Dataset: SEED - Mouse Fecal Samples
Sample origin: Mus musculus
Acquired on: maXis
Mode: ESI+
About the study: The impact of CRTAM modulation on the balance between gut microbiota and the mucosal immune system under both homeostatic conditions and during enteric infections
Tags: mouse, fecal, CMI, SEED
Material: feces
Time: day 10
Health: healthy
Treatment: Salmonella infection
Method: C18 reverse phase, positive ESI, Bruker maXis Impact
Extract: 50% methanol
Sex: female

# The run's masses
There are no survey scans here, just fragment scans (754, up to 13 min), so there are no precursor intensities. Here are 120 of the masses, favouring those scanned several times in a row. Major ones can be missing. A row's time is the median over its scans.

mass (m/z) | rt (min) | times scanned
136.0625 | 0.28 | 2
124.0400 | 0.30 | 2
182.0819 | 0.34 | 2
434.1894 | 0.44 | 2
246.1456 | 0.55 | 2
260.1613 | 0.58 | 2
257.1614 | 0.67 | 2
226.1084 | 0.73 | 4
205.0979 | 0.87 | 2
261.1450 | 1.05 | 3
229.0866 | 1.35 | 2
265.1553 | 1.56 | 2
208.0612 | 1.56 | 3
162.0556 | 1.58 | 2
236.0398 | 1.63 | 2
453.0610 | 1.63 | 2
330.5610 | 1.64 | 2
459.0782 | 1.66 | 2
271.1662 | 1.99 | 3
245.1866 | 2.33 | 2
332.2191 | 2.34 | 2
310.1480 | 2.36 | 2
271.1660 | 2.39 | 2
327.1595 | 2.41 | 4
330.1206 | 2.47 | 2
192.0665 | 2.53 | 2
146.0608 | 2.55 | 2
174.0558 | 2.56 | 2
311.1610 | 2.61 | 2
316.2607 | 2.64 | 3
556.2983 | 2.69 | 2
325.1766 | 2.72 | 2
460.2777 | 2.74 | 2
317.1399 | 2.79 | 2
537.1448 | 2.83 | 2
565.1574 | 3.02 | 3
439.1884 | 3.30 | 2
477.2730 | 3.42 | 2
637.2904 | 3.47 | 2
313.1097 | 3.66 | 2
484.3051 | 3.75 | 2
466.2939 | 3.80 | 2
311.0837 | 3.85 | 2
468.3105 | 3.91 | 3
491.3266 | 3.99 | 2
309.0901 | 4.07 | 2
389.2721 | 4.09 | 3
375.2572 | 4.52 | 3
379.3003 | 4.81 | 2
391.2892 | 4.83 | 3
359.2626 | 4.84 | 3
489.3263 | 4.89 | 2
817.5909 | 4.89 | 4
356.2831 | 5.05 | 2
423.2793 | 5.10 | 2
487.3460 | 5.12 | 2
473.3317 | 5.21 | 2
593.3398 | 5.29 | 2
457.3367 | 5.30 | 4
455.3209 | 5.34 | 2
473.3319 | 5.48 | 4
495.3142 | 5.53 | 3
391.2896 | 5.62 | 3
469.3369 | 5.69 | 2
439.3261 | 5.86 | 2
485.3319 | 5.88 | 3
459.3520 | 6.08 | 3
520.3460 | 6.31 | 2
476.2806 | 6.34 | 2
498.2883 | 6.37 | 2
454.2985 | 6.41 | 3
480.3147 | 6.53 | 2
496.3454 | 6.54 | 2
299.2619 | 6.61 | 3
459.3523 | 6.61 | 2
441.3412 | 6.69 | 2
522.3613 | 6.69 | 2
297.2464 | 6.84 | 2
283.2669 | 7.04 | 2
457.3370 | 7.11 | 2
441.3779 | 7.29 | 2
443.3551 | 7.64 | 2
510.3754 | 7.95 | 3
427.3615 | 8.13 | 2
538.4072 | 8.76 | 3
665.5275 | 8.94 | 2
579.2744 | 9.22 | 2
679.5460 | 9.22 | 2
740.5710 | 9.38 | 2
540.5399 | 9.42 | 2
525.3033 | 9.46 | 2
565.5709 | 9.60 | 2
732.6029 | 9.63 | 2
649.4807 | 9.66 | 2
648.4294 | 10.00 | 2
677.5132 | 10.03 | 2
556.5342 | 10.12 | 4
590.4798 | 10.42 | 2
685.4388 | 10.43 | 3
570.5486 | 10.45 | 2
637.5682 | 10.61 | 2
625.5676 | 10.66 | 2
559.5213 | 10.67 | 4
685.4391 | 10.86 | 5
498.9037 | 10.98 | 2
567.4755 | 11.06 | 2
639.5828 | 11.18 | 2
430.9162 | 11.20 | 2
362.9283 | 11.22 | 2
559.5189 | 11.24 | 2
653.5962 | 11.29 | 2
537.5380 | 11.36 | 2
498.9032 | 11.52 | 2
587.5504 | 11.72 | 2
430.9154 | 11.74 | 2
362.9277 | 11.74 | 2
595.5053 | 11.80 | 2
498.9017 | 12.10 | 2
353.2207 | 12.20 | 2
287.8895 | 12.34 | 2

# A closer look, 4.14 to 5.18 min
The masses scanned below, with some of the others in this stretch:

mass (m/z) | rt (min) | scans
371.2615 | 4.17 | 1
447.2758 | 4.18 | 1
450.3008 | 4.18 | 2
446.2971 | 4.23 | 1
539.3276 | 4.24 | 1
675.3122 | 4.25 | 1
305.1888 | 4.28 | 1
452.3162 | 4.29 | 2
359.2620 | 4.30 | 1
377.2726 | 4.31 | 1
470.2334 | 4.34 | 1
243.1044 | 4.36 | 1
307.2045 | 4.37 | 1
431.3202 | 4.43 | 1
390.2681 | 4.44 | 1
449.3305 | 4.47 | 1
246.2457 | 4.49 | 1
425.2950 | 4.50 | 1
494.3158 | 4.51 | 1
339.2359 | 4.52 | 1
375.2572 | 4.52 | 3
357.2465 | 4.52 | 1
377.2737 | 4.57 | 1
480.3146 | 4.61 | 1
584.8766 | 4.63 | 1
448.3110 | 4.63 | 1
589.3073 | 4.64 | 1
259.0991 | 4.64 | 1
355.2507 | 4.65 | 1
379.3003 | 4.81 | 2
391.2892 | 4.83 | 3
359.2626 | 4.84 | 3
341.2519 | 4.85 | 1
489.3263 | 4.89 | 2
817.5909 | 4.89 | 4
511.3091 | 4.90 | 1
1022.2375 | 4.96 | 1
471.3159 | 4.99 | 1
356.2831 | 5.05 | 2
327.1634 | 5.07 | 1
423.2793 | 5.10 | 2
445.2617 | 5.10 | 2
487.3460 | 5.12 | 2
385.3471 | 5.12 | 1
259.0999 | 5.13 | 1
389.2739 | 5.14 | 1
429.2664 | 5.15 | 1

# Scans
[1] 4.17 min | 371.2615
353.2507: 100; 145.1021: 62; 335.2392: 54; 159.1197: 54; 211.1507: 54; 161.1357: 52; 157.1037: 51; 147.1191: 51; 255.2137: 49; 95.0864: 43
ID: Composition C24H35O3+; not identified further. Class: Steroids and steroid derivatives.
Peaks: m/z 95.0864 C7H11+; m/z 145.1021 C11H13+; m/z 211.1507 C16H19+ loss of C8H16O3; m/z 255.2137 C19H27+ loss of C5H8O3; m/z 335.2392 C24H31O+ loss of 2 H2O; m/z 353.2507 C24H33O2+ loss of H2O

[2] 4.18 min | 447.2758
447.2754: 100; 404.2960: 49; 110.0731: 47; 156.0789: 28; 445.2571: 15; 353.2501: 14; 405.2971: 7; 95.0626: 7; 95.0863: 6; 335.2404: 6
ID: Low-mass fragments fit 95.0863 C7H11+.

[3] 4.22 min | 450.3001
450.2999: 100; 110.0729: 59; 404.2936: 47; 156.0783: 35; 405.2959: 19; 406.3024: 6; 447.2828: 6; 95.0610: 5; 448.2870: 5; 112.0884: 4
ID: C24H40N3O5+; most likely C24H39N3O5 as [M+H]+. No structure assigned. Class: Carboxylic acids and derivatives. A better scan would help confirm this.
Peaks: m/z 95.0610 C5H7N2+; m/z 110.0729 C5H8N3+; m/z 112.0884 C5H10N3+; m/z 156.0783 C6H10N3O2+; m/z 404.2936 C23H38N3O3+ loss of CH2O2; m/z 450.2999 C24H40N3O5+ precursor

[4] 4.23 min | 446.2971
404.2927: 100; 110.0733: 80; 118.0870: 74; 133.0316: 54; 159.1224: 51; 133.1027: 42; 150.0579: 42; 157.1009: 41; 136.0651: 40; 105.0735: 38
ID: Low-mass fragments fit 133.1027 C10H13+, 118.0870 C5H12NO2+.

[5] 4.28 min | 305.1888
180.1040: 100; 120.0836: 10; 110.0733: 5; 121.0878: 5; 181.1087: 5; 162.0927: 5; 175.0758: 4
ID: Formula candidates: C17H25N2O3+ 0.18.

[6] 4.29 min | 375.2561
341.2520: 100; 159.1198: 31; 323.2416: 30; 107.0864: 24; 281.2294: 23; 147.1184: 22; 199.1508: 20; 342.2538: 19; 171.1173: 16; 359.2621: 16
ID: Composition C23H35O4+; not identified further. Class: Steroids and steroid derivatives.
Peaks: m/z 107.0864 C8H11+; m/z 147.1184 C11H15+; m/z 171.1173 C13H15+; m/z 199.1508 C15H19+ loss of C8H16O4; m/z 281.2294 C21H29+ loss of C2H6O4

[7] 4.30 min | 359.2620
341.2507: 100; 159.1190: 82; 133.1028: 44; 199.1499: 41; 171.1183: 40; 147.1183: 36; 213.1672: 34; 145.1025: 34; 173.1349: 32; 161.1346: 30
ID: Composition C23H35O3+; not identified further. Class: Steroids and steroid derivatives.
Peaks: m/z 133.1028 C10H13+; m/z 145.1025 C11H13+; m/z 147.1183 C11H15+; m/z 159.1190 C12H15+; m/z 161.1346 C12H17+ loss of C11H18O3; m/z 171.1183 C13H15+ loss of C10H20O3; m/z 173.1349 C13H17+ loss of C10H18O3; m/z 199.1499 C15H19+ loss of C8H16O3; m/z 341.2507 C23H33O2+ loss of H2O

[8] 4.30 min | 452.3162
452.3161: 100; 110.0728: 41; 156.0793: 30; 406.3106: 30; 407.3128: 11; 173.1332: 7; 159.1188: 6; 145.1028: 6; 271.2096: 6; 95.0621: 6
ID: C24H42N3O5+; most likely C24H41N3O5 as [M+H]+. No structure assigned. Class: Carboxylic acids and derivatives. A better scan would help confirm this.
Peaks: m/z 95.0621 C5H7N2+; m/z 110.0728 C5H8N3+; m/z 145.1028 C11H13+; m/z 159.1188 C12H15+; m/z 173.1332 C13H17+; m/z 271.2096 C19H27O+ loss of C5H15N3O4; m/z 406.3106 C23H40N3O3+ loss of CH2O2; m/z 452.3161 C24H42N3O5+ precursor
Chance of each structure for C24H41N3O5 [M+H]+: O=C(O)CCCCCCCCCCCCCCCCC(=O)NC(Cc1cnc[nH]1)C(=O)O (in silico), p=0.11; O=C(CCCCCCCC1OC1CCCCCCCCO)NC(Cc1cnc[nH]1)C(=O)O (in silico), p=0.04; not listed, p=0.85

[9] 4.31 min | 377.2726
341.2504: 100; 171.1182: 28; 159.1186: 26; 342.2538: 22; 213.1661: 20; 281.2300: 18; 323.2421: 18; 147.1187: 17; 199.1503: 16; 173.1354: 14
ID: [M+H-H2O]+ of C23H38O5; best candidate, uncertain: Norcholic acid, CC(CC(=O)O)C1CCC2C3C(O)CC4CC(O)CCC4(C)C3CC(O)C12C. Class: Steroids and steroid derivatives.
Peaks: m/z 147.1187 C11H15+; m/z 159.1186 C12H15+; m/z 171.1182 C13H15+; m/z 199.1503 C15H19+ loss of C8H18O4; m/z 213.1661 C16H21+ loss of C7H16O4; m/z 281.2300 C21H29+; m/z 341.2504 C23H33O2+ loss of 2 H2O
Chance of each structure: Norcholic acid, CC(CC(=O)O)C1CCC2C3C(O)CC4CC(O)CCC4(C)C3CC(O)C12C as [M+H-H2O]+, p=0.57; Noravicholic acid, CC(CC(=O)O)C1C(O)CC2C3C(O)CC4CC(O)CCC4(C)C3CCC21C as [M+H-H2O]+, p=0.06; CC(CC(=O)O)C1CCC2C3C=CC4CC(O)CCC4(C)C3CC(O)C12C as [M+H]+, p=0.05; Norhyocholic acid, CC(CC(=O)O)C1CCC2C3C(O)C(O)C4CC(O)CCC4(C)C3CCC12C as [M+H-H2O]+, p=0.03; not listed, p=0.29

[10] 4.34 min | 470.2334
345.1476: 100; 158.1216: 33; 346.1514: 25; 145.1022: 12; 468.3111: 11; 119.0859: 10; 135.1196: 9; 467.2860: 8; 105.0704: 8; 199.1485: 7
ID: Low-mass fragments fit 145.1022 C11H13+, 119.0859 C9H11+, 105.0704 C8H9+.

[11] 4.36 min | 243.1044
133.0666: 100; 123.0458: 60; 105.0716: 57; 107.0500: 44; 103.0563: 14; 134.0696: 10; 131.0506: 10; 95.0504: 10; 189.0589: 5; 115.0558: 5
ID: [M+H]+ of C15H14O3; best candidate, uncertain: Equol, Oc1ccc(C2COc3cc(O)ccc3C2)cc1. Class: Isoflavonoids.
Peaks: m/z 95.0504 C6H7O+ loss of C9H8O2; m/z 105.0716 C8H9+ loss of C7H6O3; m/z 107.0500 C7H7O+ loss of C8H8O2; m/z 115.0558 C9H7+ loss of C6H8O3; m/z 123.0458 C7H7O2+ loss of C8H8O; m/z 131.0506 C9H7O+ loss of C6H8O2; m/z 133.0666 C9H9O+ loss of C6H6O2
Chance of each structure for C15H14O3 [M+H]+: Equol, Oc1ccc(C2COc3cc(O)ccc3C2)cc1, p=0.62; 3-(3-hydroxyphenyl)-3,4-dihydro-2H-1-benzopyran-7-ol, Oc1cccc(C2COc3cc(O)ccc3C2)c1, p=0.04; not listed, p=0.34

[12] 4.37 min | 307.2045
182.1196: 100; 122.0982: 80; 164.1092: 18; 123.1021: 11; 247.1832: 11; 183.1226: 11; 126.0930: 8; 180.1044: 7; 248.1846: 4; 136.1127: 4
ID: Tentative composition C17H27N2O3+.
Peaks: m/z 122.0982 C8H12N+ loss of C9H15NO3; m/z 126.0930 C7H12NO+ loss of C10H15NO2; m/z 136.1127 C9H14N+ loss of C8H13NO3; m/z 164.1092 C10H14NO+ loss of C7H13NO2; m/z 180.1044 C10H14NO2+ loss of C7H13NO; m/z 182.1196 C10H16NO2+ loss of C7H11NO; m/z 247.1832 C15H23N2O+ loss of C2H4O2

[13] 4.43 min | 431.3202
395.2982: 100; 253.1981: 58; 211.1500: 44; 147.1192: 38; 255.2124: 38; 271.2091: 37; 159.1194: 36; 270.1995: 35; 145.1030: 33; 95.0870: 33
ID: Composition C27H43O4+; not identified further. Class: Steroids and steroid derivatives.
Peaks: m/z 95.0870 C7H11+; m/z 145.1030 C11H13+; m/z 211.1500 C16H19+; m/z 253.1981 C19H25+ loss of C8H18O4; m/z 255.2124 C19H27+ loss of C8H16O4; m/z 270.1995 C19H26O+•; m/z 271.2091 C19H27O+ loss of C8H16O3; m/z 395.2982 C27H39O2+ loss of 2 H2O

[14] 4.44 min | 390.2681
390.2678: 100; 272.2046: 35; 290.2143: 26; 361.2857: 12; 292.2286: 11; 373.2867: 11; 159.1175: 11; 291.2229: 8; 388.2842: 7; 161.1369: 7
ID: Low-mass fragments fit 159.1175 C12H15+.

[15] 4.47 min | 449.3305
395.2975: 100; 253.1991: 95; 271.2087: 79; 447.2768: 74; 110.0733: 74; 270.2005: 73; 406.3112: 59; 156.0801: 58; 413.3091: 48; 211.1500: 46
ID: Composition C27H45O5+; not identified further. Class: Steroids and steroid derivatives.
Peaks: m/z 211.1500 C16H19+; m/z 270.2005 C19H26O+•; m/z 271.2087 C19H27O+ loss of C8H18O4; m/z 395.2975 C27H39O2+ loss of 3 H2O; m/z 406.3112 C25H42O4+•; m/z 413.3091 C27H41O3+ loss of 2 H2O
Chance of each structure for C27H46O6 [M+H-H2O]+: CC(CCCC(C)C1C(O)CC2C3C(O)CC4CC(O)CCC4(C)C3CC(O)C21C)C(=O)O, p=0.26; CC(CCC(O)C(C)C1C(O)CC2C3C(O)CC4CC(O)CCC4(C)C3CCC21C)C(=O)O, p=0.05; not listed, p=0.69

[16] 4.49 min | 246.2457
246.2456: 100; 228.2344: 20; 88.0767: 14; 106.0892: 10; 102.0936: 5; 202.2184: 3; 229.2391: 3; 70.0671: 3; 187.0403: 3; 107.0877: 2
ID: Composition C14H32NO2+; not identified further. Class: Fatty Acyls. A better scan would help confirm this.
Peaks: m/z 202.2184 C12H28NO+ loss of C2H4O; m/z 228.2344 C14H30NO+ loss of H2O; m/z 246.2456 C14H32NO2+ precursor

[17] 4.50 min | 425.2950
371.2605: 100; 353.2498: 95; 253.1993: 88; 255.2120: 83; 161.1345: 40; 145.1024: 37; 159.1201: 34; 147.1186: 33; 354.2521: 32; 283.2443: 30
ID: C24H41O6+; most likely C24H40O6 as [M+H]+. No structure assigned. Class: Steroids and steroid derivatives.
Peaks: m/z 145.1024 C11H13+; m/z 147.1186 C11H15+; m/z 161.1345 C12H17+; m/z 283.2443 C21H31+; m/z 353.2498 C24H33O2+; m/z 371.2605 C24H35O3+ loss of 3 H2O

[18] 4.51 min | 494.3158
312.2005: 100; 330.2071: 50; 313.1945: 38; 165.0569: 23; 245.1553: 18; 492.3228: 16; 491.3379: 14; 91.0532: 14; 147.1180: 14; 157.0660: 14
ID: Tentative composition C27H44NO7+. The call may need more than this one scan.
Peaks: m/z 147.1180 C11H15+; m/z 157.0660 C11H9O+; m/z 165.0569 C9H9O3+; m/z 245.1553 C16H21O2+; m/z 330.2071 C20H28NO3+ loss of C7H16O4

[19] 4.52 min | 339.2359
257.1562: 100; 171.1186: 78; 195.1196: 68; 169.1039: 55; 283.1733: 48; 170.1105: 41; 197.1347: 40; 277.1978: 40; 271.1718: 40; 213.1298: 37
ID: Composition C23H31O2+; not identified further.
Peaks: m/z 170.1105 C13H14+•; m/z 171.1186 C13H15+ loss of C10H16O2; m/z 195.1196 C15H15+ loss of C8H16O2; m/z 197.1347 C15H17+ loss of C8H14O2; m/z 213.1298 C15H17O+ loss of C8H14O; m/z 257.1562 C17H21O2+ loss of C6H10; m/z 271.1718 C18H23O2+ loss of C5H8; m/z 277.1978 C21H25+ loss of C2H6O2; m/z 283.1733 C19H23O2+ loss of C4H8

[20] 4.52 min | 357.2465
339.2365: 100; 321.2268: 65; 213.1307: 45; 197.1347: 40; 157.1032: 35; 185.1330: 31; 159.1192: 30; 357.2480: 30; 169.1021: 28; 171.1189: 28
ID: Tentative composition C23H33O3+.
Peaks: m/z 157.1032 C12H13+; m/z 169.1021 C13H13+ loss of C10H20O3; m/z 171.1189 C13H15+ loss of C10H18O3; m/z 185.1330 C14H17+ loss of C9H16O3; m/z 197.1347 C15H17+ loss of C8H16O3; m/z 339.2365 C23H31O2+ loss of H2O; m/z 357.2480 C23H33O3+ precursor

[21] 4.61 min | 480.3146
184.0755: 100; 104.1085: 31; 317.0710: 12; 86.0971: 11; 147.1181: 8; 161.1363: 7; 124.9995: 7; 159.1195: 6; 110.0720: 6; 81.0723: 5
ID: A weak lead: LPC 15:1, C23H46NO7P, [M+H]+. A better scan would help confirm this.
Peaks: m/z 86.0971 C5H12N+; m/z 104.1085 C5H14NO+; m/z 147.1181 C11H15+; m/z 184.0755 C5H15NO4P+

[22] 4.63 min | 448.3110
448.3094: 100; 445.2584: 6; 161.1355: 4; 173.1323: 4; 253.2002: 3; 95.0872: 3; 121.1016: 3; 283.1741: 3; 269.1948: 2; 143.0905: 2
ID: Tentative composition C26H42NO5+. A better scan would help confirm this.

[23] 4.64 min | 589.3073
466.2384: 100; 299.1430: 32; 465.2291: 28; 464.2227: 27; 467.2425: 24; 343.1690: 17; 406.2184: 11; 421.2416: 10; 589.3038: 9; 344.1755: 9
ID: C33H41N4O6+; most likely C33H40N4O6 as [M+H]+. No structure assigned. Class: Tetrapyrroles and derivatives.
Peaks: m/z 299.1430 C17H19N2O3+; m/z 343.1690 C19H23N2O4+; m/z 465.2291 C28H33O6+ loss of C5H8N4; m/z 589.3038 C33H41N4O6+ precursor
Chance of each structure for C33H40N4O6 [M+H]+: CC=C1C(=CC2=NC(=Cc3[nH]c(CC4NC(=O)C(CC)=C4C)c(C)c3CCC(=O)O)C(CCC(=O)O)=C2C)NC(=O)C1C (in silico), p=0.13; not listed, p=0.87

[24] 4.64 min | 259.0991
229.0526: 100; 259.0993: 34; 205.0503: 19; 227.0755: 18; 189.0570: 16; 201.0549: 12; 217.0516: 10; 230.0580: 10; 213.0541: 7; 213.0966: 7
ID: C15H15O4+; most likely C15H14O4 as [M+H]+. No structure assigned.
Peaks: m/z 189.0570 C11H9O3+ loss of C4H6O; m/z 201.0549 C12H9O3+ loss of C3H6O; m/z 205.0503 C11H9O4+ loss of C4H6; m/z 217.0516 C12H9O4+ loss of C3H6; m/z 229.0526 C13H9O4+ loss of C2H6; m/z 259.0993 C15H15O4+ precursor
Chance of each structure for C15H14O4 [M+H]+: Xanthoxyletin, COc1c2c(cc3oc(=O)ccc13)OC(C)(C)C=C2, p=0.24; 5-Methoxyseselin, COc1cc2c(c3oc(=O)ccc13)C=CC(C)(C)O2, p=0.07; not listed, p=0.69

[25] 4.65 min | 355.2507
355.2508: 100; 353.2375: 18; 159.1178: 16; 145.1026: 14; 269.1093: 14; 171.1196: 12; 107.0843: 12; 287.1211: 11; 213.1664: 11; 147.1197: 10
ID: Tentative composition C20H35O5+. A better scan would help confirm this.

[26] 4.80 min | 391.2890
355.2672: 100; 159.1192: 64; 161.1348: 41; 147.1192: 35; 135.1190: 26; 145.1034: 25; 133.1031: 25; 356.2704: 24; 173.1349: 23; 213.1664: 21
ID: C24H39O4+; most likely C24H38O4 as [M+H]+. No structure assigned. Class: Steroids and steroid derivatives.
Peaks: m/z 133.1031 C10H13+; m/z 145.1034 C11H13+; m/z 161.1348 C12H17+; m/z 173.1349 C13H17+; m/z 213.1664 C16H21+ loss of C8H18O4; m/z 355.2672 C24H35O2+ loss of 2 H2O
Chance of each structure: CC(CCC(=O)O)C1CCC2C3CC(=O)C4CC(O)CCC4(C)C3CCC12C as [M+H]+, p=0.16; 3beta,7beta-Dihydroxychol-5-en-24-oic Acid, CC(CCC(=O)O)C1CCC2C3C(O)C=C4CC(O)CCC4(C)C3CCC12C as [M+H]+, p=0.06; Muricholic acid, CC(CCC(=O)O)C1CCC2C3C(O)C(O)C4CC(O)CCC4(C)C3CCC12C as [M+H-H2O]+, p=0.04; 12alpha-hydroxy-3-oxo-5beta-cholan-24-oate, CC(CCC(=O)O)C1CCC2C3CCC4CC(=O)CCC4(C)C3CC(O)C12C as [M+H]+, p=0.04; not listed, p=0.70

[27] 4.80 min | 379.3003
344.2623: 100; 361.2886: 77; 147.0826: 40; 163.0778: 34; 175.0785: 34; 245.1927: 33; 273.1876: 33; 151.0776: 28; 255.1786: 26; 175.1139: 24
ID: Tentative composition C22H39N2O3+.
Peaks: m/z 147.0826 C10H11O+; m/z 151.0776 C9H11O2+; m/z 175.1139 C12H15O+; m/z 245.1927 C17H25O+ loss of C5H14N2O2; m/z 344.2623 C22H34NO2+ loss of H2O + NH3; m/z 361.2886 C22H37N2O2+ loss of H2O

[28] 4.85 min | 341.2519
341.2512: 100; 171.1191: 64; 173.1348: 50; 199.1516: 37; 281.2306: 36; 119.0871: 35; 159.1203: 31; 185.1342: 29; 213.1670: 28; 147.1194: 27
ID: C23H33O2+; most likely C23H36O4 as [M+H-2H2O]+. No structure assigned. Class: Steroids and steroid derivatives.
Peaks: m/z 119.0871 C9H11+; m/z 171.1191 C13H15+ loss of C10H18O2; m/z 173.1348 C13H17+ loss of C10H16O2; m/z 185.1342 C14H17+ loss of C9H16O2; m/z 341.2512 C23H33O2+ precursor
Chance of each structure for C23H36O4 [M+H-2H2O]+: CC(CC(=O)O)C1CCC2C3C=CC4CC(O)CCC4(C)C3CC(O)C12C, p=0.08; CC(CC(=O)O)C1C=CC2C3C(O)CC4CC(O)CCC4(C)C3CCC12C (in silico), p=0.03; not listed, p=0.89

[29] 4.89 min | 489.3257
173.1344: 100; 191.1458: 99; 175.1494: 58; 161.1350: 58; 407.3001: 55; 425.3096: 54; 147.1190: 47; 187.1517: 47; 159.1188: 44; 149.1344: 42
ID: C29H45O6+; most likely C29H44O6 as [M+H]+. No structure assigned.
Peaks: m/z 147.1190 C11H15+; m/z 149.1344 C11H17+; m/z 159.1188 C12H15+; m/z 173.1344 C13H17+; m/z 175.1494 C13H19+; m/z 191.1458 C13H19O+; m/z 407.3001 C28H39O2+; m/z 425.3096 C28H41O3+ loss of CH2O2 + H2O
Chance of each structure for C29H44O6 [M+H]+: CC1(C)CCC2(C(=O)O)CCC3=C(CCC4C3(C)CCC3C4(C)CC(O)C(O)C3(C)C(=O)O)C2C1, p=0.15; not listed, p=0.85

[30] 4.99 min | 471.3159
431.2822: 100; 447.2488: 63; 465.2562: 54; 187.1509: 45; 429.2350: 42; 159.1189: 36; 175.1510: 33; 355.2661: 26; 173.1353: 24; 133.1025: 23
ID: Composition C29H43O5+; not identified further. A better scan would help confirm this. Some main peaks are unassigned, so the spectrum may be mixed.

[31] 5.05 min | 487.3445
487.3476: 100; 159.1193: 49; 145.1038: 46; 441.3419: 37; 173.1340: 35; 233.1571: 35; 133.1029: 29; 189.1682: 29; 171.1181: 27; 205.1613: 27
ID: Composition C30H47O5+; not identified further.

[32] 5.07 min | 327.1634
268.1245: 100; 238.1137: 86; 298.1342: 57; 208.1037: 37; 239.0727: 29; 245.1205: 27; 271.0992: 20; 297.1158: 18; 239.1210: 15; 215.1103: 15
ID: Reads as metal adduct ion.

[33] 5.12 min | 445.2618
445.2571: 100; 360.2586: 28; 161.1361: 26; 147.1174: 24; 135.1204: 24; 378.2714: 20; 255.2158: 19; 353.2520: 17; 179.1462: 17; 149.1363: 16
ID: Tentative composition C24H38NaO6+. A better scan would help confirm this.

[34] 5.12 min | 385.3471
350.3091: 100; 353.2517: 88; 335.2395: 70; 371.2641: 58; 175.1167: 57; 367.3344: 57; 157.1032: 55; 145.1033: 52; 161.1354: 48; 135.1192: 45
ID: Mass differences fit H2O + NH3 to 350.3091. Low-mass fragments fit 157.1032 C12H13+, 145.1033 C11H13+.

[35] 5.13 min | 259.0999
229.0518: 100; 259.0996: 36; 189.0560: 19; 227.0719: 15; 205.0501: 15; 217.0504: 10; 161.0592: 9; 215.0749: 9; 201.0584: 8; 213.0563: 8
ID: C15H15O4+; most likely C15H14O4 as [M+H]+. No structure assigned.
Peaks: m/z 189.0560 C11H9O3+ loss of C4H6O; m/z 205.0501 C11H9O4+ loss of C4H6; m/z 213.0563 C13H9O3+ loss of C2H6O; m/z 217.0504 C12H9O4+ loss of C3H6; m/z 227.0719 C14H11O3+ loss of CH4O; m/z 229.0518 C13H9O4+ loss of C2H6; m/z 259.0996 C15H15O4+ precursor
Chance of each structure for C15H14O4 [M+H]+: Xanthoxyletin, COc1c2c(cc3oc(=O)ccc13)OC(C)(C)C=C2, p=0.24; 5-Methoxyseselin, COc1cc2c(c3oc(=O)ccc13)C=CC(C)(C)O2, p=0.07; not listed, p=0.69

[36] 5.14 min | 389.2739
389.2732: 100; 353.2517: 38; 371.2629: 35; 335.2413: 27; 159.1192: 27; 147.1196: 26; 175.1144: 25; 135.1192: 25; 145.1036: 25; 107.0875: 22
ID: Mass differences fit H2O to 371.2629, 2 H2O to 353.2517, 3 H2O to 335.2413.

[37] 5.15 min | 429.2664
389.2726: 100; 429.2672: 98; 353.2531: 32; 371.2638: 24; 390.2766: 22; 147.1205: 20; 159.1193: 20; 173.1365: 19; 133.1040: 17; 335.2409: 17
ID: Tentatively CC(CCC(=O)O)C1CCC2C3C(=O)C(O)C4CC(O)CCC4(C)C3CCC12C or a related isomer (C24H38O5, [M+Na]+). Class: Steroids and steroid derivatives.
Peaks: m/z 335.2409 C24H31O+; m/z 389.2726 C24H37O4+ loss of HNaO; m/z 429.2672 C24H38NaO5+ precursor

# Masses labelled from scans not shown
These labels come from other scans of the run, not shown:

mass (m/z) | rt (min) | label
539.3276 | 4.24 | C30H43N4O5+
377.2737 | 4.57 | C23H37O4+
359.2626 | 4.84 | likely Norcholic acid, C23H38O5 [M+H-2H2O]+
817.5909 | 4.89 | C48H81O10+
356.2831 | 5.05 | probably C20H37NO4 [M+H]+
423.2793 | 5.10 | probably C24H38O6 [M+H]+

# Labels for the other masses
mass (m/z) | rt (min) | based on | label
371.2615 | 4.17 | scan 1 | C24H35O3+
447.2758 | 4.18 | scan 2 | unknown
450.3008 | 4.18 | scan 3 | probably C24H39N3O5 [M+H]+
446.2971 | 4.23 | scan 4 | unknown
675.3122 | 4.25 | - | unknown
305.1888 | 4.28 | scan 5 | unknown
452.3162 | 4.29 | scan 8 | probably C24H41N3O5 [M+H]+
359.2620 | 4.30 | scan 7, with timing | probably [M+H-2H2O]+ of the molecule that gives 377.2726 (tentatively Norcholic acid)
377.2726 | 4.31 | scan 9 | tentatively Norcholic acid, C23H38O5 [M+H-H2O]+
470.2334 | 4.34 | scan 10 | unknown
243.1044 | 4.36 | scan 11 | tentatively Equol, C15H14O3 [M+H]+
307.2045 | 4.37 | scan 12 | tentatively C17H27N2O3+
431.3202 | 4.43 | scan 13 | C27H43O4+
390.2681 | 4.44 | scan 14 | unknown
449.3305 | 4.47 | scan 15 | C27H45O5+
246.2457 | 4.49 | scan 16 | probably C14H32NO2+
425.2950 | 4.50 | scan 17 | probably C24H40O6 [M+H]+
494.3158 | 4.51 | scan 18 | tentatively C27H44NO7+
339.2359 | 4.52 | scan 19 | C23H31O2+
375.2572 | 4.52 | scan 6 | C23H35O4+
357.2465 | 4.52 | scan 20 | tentatively C23H33O3+
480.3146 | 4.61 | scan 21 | tentatively LPC 15:1, C23H46NO7P [M+H]+
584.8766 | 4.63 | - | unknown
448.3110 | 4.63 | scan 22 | tentatively C26H42NO5+
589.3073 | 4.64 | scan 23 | probably C33H40N4O6 [M+H]+
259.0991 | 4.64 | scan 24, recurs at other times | probably C15H14O4 [M+H]+ (perhaps background, or a peak's tail)
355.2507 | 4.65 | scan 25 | tentatively C20H35O5+
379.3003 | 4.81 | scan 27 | tentatively C22H39N2O3+
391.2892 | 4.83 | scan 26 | probably C24H38O4 [M+H]+
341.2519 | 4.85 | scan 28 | probably C23H36O4 [M+H-2H2O]+
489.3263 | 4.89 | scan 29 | probably C29H44O6 [M+H]+
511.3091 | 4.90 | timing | probably [M+Na]+ of the molecule that gives 489.3263 (C29H44O6)
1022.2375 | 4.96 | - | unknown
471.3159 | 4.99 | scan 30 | probably C29H43O5+ (the spectrum may be mixed)
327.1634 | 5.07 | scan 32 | probably a metal adduct ion
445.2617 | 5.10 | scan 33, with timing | probably [M+Na]+ of the molecule that gives 423.2793 (C24H38O6)
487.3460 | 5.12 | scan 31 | probably C30H47O5+
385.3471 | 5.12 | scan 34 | unknown
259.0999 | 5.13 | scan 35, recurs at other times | probably C15H14O4 [M+H]+ (perhaps background, or a peak's tail)
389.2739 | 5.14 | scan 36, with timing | probably [M+H-H2O]+ of the molecule that gives 429.2664 (C24H38O5)
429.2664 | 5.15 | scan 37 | tentatively CC(CCC(=O)O)C1CCC2C3C(=O)C(O)C4CC(O)CCC4(C)C3CCC12C or an isomer, C24H38O5 [M+Na]+

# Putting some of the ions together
- At 4.31 min, 2 masses probably come from one molecule, tentatively Norcholic acid (C23H38O5): 377.2726 [M+H-H2O]+ and 359.2620 [M+H-2H2O]+.
- At 4.89 min, 2 masses probably come from one molecule, C29H44O6: 489.3263 [M+H]+ and 511.3091 [M+Na]+.
- At 5.10 min, 2 masses probably come from one molecule, C24H38O6: 423.2793 [M+H]+ and 445.2617 [M+Na]+.
- At 5.15 min, 2 masses probably come from one molecule, tentatively CC(CCC(=O)O)C1CCC2C3C(=O)C(O)C4CC(O)CCC4(C)C3CCC12C or an isomer (C24H38O5): 429.2664 [M+Na]+ and 389.2739 [M+H-H2O]+.